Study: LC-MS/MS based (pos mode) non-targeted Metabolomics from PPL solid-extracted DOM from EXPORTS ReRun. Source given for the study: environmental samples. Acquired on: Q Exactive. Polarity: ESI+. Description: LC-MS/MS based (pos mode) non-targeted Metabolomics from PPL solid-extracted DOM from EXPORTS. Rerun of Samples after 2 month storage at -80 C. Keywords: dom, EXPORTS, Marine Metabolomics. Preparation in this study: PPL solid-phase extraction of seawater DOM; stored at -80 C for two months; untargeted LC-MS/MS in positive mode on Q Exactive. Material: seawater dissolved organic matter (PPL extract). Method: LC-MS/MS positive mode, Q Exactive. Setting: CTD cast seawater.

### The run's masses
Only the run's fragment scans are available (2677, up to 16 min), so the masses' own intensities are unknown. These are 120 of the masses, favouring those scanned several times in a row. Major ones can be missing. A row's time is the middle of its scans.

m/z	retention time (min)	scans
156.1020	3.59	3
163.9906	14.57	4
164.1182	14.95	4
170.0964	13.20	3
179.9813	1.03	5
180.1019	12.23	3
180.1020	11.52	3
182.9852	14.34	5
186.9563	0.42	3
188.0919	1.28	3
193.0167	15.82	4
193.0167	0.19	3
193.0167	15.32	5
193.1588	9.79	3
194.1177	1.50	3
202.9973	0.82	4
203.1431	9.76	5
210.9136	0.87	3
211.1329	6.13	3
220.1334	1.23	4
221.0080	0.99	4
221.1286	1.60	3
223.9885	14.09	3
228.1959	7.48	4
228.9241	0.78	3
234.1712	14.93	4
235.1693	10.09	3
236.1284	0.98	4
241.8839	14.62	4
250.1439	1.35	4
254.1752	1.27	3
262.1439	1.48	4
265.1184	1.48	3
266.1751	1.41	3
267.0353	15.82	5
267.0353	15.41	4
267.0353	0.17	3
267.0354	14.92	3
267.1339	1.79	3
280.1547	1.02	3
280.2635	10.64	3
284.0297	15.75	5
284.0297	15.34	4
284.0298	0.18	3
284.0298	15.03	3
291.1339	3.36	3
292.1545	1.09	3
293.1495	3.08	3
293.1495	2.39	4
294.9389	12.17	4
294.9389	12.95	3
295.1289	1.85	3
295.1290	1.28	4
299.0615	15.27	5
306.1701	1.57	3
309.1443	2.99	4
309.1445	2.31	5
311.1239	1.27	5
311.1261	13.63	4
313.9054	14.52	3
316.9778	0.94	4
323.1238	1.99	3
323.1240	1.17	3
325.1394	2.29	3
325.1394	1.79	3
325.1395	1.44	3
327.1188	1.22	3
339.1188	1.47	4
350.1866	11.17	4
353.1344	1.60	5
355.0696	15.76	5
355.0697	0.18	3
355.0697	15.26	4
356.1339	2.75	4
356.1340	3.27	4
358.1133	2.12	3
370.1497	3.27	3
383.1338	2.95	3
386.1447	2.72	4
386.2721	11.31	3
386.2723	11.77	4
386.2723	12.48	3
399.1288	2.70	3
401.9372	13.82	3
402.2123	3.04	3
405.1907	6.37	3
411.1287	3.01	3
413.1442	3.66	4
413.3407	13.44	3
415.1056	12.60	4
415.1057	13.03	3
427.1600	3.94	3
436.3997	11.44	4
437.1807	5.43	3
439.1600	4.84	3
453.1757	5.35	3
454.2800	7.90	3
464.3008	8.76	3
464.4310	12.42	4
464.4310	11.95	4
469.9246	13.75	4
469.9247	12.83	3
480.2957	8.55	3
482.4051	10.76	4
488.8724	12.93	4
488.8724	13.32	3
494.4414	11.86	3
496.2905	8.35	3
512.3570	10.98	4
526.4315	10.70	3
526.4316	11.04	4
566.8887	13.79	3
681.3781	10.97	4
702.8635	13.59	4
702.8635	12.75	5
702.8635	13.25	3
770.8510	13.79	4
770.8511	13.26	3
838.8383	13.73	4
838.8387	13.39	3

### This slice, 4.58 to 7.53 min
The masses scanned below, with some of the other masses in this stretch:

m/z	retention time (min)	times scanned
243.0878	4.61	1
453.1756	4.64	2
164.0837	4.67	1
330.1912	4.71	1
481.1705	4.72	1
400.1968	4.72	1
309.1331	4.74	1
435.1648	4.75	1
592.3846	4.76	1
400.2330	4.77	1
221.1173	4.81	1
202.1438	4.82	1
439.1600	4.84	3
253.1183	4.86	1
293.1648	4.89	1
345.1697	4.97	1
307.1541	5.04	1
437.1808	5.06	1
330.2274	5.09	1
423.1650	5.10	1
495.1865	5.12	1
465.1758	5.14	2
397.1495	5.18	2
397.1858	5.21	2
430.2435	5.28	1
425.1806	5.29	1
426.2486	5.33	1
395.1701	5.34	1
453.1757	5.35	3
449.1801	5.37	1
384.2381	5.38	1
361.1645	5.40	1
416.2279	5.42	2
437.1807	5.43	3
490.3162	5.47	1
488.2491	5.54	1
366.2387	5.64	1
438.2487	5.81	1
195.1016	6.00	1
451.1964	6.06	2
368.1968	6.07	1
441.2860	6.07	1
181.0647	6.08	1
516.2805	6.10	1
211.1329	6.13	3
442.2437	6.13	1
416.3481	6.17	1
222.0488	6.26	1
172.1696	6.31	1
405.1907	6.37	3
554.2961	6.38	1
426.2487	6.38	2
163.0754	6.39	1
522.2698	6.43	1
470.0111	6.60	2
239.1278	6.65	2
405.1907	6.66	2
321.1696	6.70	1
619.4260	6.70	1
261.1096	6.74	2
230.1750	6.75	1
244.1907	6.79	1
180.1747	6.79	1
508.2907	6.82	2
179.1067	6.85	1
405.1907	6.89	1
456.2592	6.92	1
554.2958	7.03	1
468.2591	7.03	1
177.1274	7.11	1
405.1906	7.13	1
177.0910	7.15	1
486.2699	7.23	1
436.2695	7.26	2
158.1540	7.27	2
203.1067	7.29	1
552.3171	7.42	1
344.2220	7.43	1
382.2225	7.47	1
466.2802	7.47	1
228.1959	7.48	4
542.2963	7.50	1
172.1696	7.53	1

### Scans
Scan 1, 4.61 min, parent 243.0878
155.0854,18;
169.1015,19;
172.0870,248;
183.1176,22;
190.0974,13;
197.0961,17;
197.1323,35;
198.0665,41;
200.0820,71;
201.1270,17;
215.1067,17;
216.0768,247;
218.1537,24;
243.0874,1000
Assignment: Tentatively lumichrome, Cc1cc2nc3[nH]c(=O)[nH]c(=O)c3nc2cc1C (C12H10N4O2, [M+H]+). (p = 0.66).
Candidates for C12H10N4O2 [M+H]+, with the chance of each:
- lumichrome, Cc1cc2nc3[nH]c(=O)[nH]c(=O)c3nc2cc1C, p=0.66
- 8,9-dimethyl-1H-pyrimido[5,4-c]cinnoline-2,4-dione, Cc1cc2nnc3c(=O)[nH]c(=O)[nH]c3c2cc1C, p=0.07
- other, p=0.27
Fragment ions:
- m/z 243.0874 C12H11N4O2+ precursor
- m/z 216.0768 C11H10N3O2+
- m/z 200.0820 C11H10N3O+
- m/z 198.0665 C11H8N3O+
- m/z 172.0870 C10H10N3+

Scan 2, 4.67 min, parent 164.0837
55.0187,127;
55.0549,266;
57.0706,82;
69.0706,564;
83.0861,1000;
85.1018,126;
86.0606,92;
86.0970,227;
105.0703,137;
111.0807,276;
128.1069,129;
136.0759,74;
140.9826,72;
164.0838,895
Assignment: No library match. No formula scored well. Mass differences fit HCl to 128.1069. Low-mass fragments fit 136.0759 C8H10NO+, 128.1069 C7H14NO+, 111.0807 C7H11O+, 105.0703 C8H9+, 86.0970 C5H12N+, 86.0606 C4H8NO+, 85.1018 C6H13+, 83.0861 C6H11+, 69.0706 C5H9+. Commonly read as 86.0970 (leucine or isoleucine immonium), though other structures fit.

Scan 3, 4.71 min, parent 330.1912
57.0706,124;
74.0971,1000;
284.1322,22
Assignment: Best ion formula, uncertain: C16H28NO6+. (p = 0.57).
Fragment ions:
- m/z 74.0971 C4H12N+
- m/z 57.0706 C4H9+

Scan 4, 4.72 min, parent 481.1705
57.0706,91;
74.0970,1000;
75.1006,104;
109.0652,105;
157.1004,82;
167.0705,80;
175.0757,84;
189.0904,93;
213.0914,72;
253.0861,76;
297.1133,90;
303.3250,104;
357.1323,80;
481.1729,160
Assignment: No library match. No formula scored well. Low-mass fragments fit 109.0652 C7H9O+, 74.0970 C4H12N+.

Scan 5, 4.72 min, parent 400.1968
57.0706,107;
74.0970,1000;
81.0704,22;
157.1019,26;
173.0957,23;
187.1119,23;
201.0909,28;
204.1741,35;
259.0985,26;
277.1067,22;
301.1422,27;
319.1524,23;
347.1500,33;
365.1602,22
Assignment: Best ion formula, uncertain: C19H30NO8+. (p = 0.85).
Fragment ions:
- m/z 57.0706 C4H9+

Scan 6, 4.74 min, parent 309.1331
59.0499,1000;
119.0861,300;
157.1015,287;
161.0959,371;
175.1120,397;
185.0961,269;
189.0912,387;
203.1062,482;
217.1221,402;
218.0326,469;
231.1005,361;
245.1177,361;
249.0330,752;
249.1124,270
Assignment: C16H21O6+; most likely C16H20O6 as [M+H]+. No structure assigned. (p = 0.92).
Fragment ions:
- m/z 249.1124 C14H17O4+
- m/z 245.1177 C15H17O3+
- m/z 217.1221 C14H17O2+
- m/z 189.0912 C12H13O2+
- m/z 185.0961 C13H13O+
- m/z 175.1120 C12H15O+
- m/z 161.0959 C11H13O+
- m/z 157.1015 C12H13+
- m/z 119.0861 C9H11+
- m/z 59.0499 C3H7O+

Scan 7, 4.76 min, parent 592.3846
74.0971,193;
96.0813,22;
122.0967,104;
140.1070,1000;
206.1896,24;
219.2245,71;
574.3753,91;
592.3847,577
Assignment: Composition C33H54NO8+; not identified further. (p = 0.91).
Fragment ions:
- m/z 592.3847 C33H54NO8+ precursor
- m/z 574.3753 C33H52NO7+
- m/z 140.1070 C8H14NO+
- m/z 122.0967 C8H12N+
- m/z 74.0971 C4H12N+

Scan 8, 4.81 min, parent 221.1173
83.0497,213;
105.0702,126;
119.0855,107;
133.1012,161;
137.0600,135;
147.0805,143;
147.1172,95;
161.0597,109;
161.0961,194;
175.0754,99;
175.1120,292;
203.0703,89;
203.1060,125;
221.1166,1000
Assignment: C13H17O3+; most likely C13H16O3 as [M+H]+. No structure assigned. (p = 0.74).
Fragment ions:
- m/z 221.1166 C13H17O3+ precursor
- m/z 175.1120 C12H15O+
- m/z 175.0754 C11H11O2+
- m/z 161.0961 C11H13O+
- m/z 161.0597 C10H9O2+
- m/z 147.1172 C11H15+
- m/z 147.0805 C10H11O+
- m/z 137.0600 C8H9O2+
- m/z 133.1012 C10H13+
- m/z 119.0855 C9H11+
- m/z 105.0702 C8H9+
- m/z 83.0497 C5H7O+

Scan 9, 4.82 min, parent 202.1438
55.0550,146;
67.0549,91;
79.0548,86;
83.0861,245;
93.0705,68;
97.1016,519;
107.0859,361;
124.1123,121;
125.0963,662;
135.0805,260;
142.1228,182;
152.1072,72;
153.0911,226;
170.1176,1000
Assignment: C10H20NO3+; most likely C10H19NO3 as [M+H]+. No structure assigned. (p = 0.99). Likely class: Fatty Acyls.
Candidates for C10H19NO3 [M+H]+, with the chance of each:
- methyl 9-amino-9-oxononanoate, COC(=O)CCCCCCCC(N)=O, p=0.42
- 10-amino-10-oxodecanoic acid, NC(=O)CCCCCCCCC(=O)O, p=0.03
- 8-amino-3,6-dimethyl-8-oxooctanoic acid, CC(CCC(C)CC(=O)O)CC(N)=O, p=0.03
- other, p=0.52
Fragment ions:
- m/z 170.1176 C9H16NO2+
- m/z 153.0911 C9H13O2+
- m/z 152.1072 C9H14NO+
- m/z 142.1228 C8H16NO+
- m/z 135.0805 C9H11O+
- m/z 125.0963 C8H13O+
- m/z 124.1123 C8H14N+
- m/z 107.0859 C8H11+
- m/z 97.1016 C7H13+
- m/z 93.0705 C7H9+
- m/z 83.0861 C6H11+
- m/z 79.0548 C6H7+
- m/z 67.0549 C5H7+
- m/z 55.0550 C4H7+

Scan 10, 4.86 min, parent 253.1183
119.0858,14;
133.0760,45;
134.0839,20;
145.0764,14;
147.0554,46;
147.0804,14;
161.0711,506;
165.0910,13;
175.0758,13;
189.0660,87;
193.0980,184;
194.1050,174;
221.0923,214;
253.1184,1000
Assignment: C12H17N2O4+; most likely C12H16N2O4 as [M+H]+. No structure assigned. (p = 0.99).
Candidates for C12H16N2O4 [M+H]+, with the chance of each:
- methyl 3-[5-(3-methoxy-3-oxopropyl)pyrazin-2-yl]propanoate, COC(=O)CCc1cnc(CCC(=O)OC)cn1, p=0.11
- other, p=0.89
Fragment ions:
- m/z 253.1184 C12H17N2O4+ precursor
- m/z 221.0923 C11H13N2O3+
- m/z 194.1050 C10H14N2O2+•
- m/z 193.0980 C10H13N2O2+
- m/z 189.0660 C10H9N2O2+
- m/z 161.0711 C9H9N2O+
- m/z 147.0554 C8H7N2O+
- m/z 133.0760 C8H9N2+

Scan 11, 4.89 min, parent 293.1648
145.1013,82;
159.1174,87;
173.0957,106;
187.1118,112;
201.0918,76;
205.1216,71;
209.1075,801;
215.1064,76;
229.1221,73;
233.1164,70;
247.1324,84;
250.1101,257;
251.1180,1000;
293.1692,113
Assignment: Best ion formula, uncertain: C19H21N2O+. (p = 0.90).
Fragment ions:
- m/z 293.1692 C19H21N2O+ precursor
- m/z 251.1180 C16H15N2O+
- m/z 250.1101 C16H14N2O+•
- m/z 209.1075 C14H13N2+
- m/z 187.1118 C13H15O+
- m/z 173.0957 C12H13O+
- m/z 159.1174 C12H15+
- m/z 145.1013 C11H13+

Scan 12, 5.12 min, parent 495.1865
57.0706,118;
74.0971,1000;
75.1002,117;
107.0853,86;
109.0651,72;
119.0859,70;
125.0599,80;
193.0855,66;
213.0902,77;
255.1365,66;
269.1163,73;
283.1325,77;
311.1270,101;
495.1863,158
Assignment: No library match. No formula scored well. Low-mass fragments fit 125.0599 C7H9O2+, 119.0859 C9H11+, 109.0651 C7H9O+, 74.0971 C4H12N+.

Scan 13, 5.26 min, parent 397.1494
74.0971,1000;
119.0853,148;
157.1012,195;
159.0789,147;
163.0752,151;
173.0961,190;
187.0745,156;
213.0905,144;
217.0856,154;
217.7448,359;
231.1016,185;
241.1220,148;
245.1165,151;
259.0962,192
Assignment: Best ion formula, uncertain: C19H25O9+. (p = 0.60).
Candidates for C19H24O9 [M+H]+, with the chance of each:
- Hirsutolide, CC(=O)OCC1=C2C(=CC3(C)CCC(O)(O3)C(C)(O)CC2OC(C)=O)OC1=O, p=0.38
- CC1=CC2OC3C(OC(=O)CCC(=O)O)CC(C)(C34CO4)C2(CO)C(O)C1=O, p=0.06
- other, p=0.56
Fragment ions:
- m/z 231.1016 C14H15O3+
- m/z 217.0856 C13H13O3+
- m/z 173.0961 C12H13O+
- m/z 163.0752 C10H11O2+
- m/z 157.1012 C12H13+
- m/z 119.0853 C9H11+

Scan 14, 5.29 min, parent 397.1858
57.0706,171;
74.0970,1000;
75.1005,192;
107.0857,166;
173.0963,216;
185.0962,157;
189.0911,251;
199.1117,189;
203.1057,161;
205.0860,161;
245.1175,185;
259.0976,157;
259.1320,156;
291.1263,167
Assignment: Best ion formula, uncertain: C20H29O8+. (p = 0.85).
Fragment ions:
- m/z 245.1175 C15H17O3+
- m/z 205.0860 C12H13O3+
- m/z 199.1117 C14H15O+
- m/z 189.0911 C12H13O2+
- m/z 185.0962 C13H13O+
- m/z 173.0963 C12H13O+
- m/z 107.0857 C8H11+
- m/z 57.0706 C4H9+

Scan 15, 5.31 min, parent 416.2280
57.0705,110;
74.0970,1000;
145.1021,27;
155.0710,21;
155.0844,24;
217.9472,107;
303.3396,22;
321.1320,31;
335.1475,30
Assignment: Best ion formula, uncertain: C20H34NO8+. (p = 0.83).
Fragment ions:
- m/z 74.0970 C4H12N+
- m/z 57.0705 C4H9+

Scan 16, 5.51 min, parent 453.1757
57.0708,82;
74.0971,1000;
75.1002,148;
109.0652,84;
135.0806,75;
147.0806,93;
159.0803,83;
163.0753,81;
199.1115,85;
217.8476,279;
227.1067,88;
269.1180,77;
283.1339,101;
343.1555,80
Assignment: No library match. No formula scored well. Low-mass fragments fit 135.0806 C9H11O+, 109.0652 C7H9O+, 74.0971 C4H12N+.

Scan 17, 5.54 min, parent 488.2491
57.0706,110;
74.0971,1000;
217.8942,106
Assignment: Best ion formula, uncertain: C23H38NO10+. (p = 0.57).
Fragment ions:
- m/z 74.0971 C4H12N+
- m/z 57.0706 C4H9+

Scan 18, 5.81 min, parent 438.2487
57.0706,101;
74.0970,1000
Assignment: Best ion formula, uncertain: C23H36NO7+. (p = 0.60).
Fragment ions:
- m/z 74.0970 C4H12N+
- m/z 57.0706 C4H9+

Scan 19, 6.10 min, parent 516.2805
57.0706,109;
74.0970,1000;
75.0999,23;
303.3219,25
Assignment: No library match. Ranked ion formulas (unconfirmed): C25H42NO10+ 0.19. Low-mass fragments fit 74.0970 C4H12N+.

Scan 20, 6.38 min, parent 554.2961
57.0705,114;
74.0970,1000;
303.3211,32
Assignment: Best ion formula, uncertain: C28H44NO10+. A better scan would help confirm this. (p = 0.72).
Fragment ions:
- m/z 74.0970 C4H12N+
- m/z 57.0705 C4H9+

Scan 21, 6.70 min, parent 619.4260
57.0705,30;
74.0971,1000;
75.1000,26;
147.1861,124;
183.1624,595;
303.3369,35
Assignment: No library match. Ranked ion formulas (unconfirmed): C42H55N2O2+ 0.55. The first would be C42H54N2O2 as [M+H]+. Low-mass fragments fit 74.0971 C4H12N+.

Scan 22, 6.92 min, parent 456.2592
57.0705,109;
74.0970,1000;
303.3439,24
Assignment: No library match. Ranked ion formulas (unconfirmed): C23H38NO8+ 0.61. Low-mass fragments fit 74.0970 C4H12N+, 57.0705 C4H9+.

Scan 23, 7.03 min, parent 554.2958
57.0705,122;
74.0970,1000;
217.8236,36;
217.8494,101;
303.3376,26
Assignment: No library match. Ranked ion formulas (unconfirmed): C28H44NO10+ 0.57. Low-mass fragments fit 74.0970 C4H12N+, 57.0705 C4H9+.

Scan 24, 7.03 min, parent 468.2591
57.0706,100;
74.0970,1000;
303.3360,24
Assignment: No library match. Ranked ion formulas (unconfirmed): C24H38NO8+ 0.52. Low-mass fragments fit 74.0970 C4H12N+.

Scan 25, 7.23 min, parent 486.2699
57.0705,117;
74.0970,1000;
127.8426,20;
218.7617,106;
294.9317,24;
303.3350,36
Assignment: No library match. Ranked ion formulas (unconfirmed): C24H40NO9+ 0.43. Low-mass fragments fit 74.0970 C4H12N+, 57.0705 C4H9+.

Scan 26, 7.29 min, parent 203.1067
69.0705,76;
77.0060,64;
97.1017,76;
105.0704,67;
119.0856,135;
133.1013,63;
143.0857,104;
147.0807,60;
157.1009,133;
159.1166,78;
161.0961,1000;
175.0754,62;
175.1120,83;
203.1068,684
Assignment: Composition C13H15O2+; not identified further. (p = 1.00).
Fragment ions:
- m/z 203.1068 C13H15O2+ precursor
- m/z 175.1120 C12H15O+
- m/z 175.0754 C11H11O2+
- m/z 161.0961 C11H13O+
- m/z 159.1166 C12H15+
- m/z 157.1009 C12H13+
- m/z 147.0807 C10H11O+
- m/z 143.0857 C11H11+
- m/z 133.1013 C10H13+
- m/z 119.0856 C9H11+
- m/z 105.0704 C8H9+
- m/z 69.0705 C5H9+

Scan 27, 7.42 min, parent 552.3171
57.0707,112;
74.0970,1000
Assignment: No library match. Ranked ion formulas (unconfirmed): C29H46NO9+ 0.51. Low-mass fragments fit 74.0970 C4H12N+.

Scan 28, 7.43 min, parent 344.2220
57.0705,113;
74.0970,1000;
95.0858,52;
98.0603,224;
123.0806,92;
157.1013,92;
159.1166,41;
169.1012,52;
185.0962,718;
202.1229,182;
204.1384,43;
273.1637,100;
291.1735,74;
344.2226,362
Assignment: Best ion formula, uncertain: C21H30NO3+. (p = 0.85).
Fragment ions:
- m/z 344.2226 C21H30NO3+ precursor
- m/z 273.1637 C21H21+
- m/z 204.1384 C13H18NO+
- m/z 202.1229 C13H16NO+
- m/z 185.0962 C13H13O+
- m/z 169.1012 C13H13+
- m/z 159.1166 C12H15+
- m/z 157.1013 C12H13+
- m/z 123.0806 C8H11O+
- m/z 98.0603 C5H8NO+
- m/z 95.0858 C7H11+
- m/z 74.0970 C4H12N+
- m/z 57.0705 C4H9+

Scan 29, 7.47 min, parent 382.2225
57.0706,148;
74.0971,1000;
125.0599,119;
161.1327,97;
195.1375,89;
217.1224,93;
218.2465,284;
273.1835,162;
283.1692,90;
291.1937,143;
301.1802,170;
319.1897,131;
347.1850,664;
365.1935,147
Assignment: Composition C20H32NO6+; not identified further.

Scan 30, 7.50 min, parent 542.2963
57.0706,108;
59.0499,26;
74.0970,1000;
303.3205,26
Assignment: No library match. Ranked ion formulas (unconfirmed): C27H44NO10+ 0.54. Low-mass fragments fit 74.0970 C4H12N+.

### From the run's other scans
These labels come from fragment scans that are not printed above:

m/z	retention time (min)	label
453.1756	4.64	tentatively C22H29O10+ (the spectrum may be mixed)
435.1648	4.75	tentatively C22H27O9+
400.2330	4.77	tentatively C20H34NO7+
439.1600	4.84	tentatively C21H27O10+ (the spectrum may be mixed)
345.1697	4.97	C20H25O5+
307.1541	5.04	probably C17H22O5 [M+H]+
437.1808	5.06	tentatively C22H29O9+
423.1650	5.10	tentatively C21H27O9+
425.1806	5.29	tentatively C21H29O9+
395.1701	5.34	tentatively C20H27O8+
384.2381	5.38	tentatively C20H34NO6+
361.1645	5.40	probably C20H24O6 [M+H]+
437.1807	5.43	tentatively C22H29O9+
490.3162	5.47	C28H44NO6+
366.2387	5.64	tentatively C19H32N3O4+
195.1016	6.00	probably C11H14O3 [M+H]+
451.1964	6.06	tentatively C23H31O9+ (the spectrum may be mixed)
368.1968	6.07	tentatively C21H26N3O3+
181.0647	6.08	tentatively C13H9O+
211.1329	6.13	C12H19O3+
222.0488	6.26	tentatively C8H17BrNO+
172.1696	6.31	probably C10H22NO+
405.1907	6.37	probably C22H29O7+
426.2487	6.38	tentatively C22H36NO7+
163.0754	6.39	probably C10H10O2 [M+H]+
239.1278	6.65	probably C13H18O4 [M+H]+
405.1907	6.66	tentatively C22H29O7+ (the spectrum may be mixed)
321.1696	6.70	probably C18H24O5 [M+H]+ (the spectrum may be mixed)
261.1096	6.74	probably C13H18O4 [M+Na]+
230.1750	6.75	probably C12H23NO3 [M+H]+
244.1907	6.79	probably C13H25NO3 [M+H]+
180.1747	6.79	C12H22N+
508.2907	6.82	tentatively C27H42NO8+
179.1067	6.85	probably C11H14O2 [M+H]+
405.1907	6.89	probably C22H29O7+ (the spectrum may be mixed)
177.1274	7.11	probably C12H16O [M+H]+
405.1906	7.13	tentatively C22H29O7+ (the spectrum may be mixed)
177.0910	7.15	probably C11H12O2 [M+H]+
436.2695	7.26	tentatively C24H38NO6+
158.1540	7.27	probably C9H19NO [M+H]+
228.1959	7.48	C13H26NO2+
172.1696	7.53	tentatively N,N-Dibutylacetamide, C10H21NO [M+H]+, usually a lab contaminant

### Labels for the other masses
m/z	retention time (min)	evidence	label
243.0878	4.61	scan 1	tentatively lumichrome, C12H10N4O2 [M+H]+
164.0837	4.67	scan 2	unknown
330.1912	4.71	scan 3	tentatively C16H28NO6+
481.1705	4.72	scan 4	unknown
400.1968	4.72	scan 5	tentatively C19H30NO8+
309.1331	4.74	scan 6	probably C16H20O6 [M+H]+
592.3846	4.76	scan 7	C33H54NO8+
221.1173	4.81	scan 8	probably C13H16O3 [M+H]+
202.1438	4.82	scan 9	probably C10H19NO3 [M+H]+
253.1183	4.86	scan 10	probably C12H16N2O4 [M+H]+
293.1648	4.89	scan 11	tentatively C19H21N2O+
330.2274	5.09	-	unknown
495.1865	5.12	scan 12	unknown
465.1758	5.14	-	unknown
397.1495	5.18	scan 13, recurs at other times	tentatively C19H25O9+ (perhaps background, or a peak's tail)
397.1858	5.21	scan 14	tentatively C20H29O8+
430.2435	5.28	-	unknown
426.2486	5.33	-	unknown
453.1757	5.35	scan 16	unknown
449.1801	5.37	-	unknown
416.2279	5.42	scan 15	tentatively C20H34NO8+
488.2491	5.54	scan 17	tentatively C23H38NO10+
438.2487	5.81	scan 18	tentatively C23H36NO7+
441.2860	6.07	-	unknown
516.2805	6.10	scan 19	unknown
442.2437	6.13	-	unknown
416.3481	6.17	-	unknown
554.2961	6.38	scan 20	tentatively C28H44NO10+
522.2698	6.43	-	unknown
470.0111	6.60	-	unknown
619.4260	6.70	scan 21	unknown
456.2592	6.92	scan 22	unknown
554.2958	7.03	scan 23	unknown
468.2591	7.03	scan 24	unknown
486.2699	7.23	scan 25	unknown
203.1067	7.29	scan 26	C13H15O2+
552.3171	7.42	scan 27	unknown
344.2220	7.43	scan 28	tentatively C21H30NO3+
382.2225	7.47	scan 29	probably C20H32NO6+
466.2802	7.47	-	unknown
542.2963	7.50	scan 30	unknown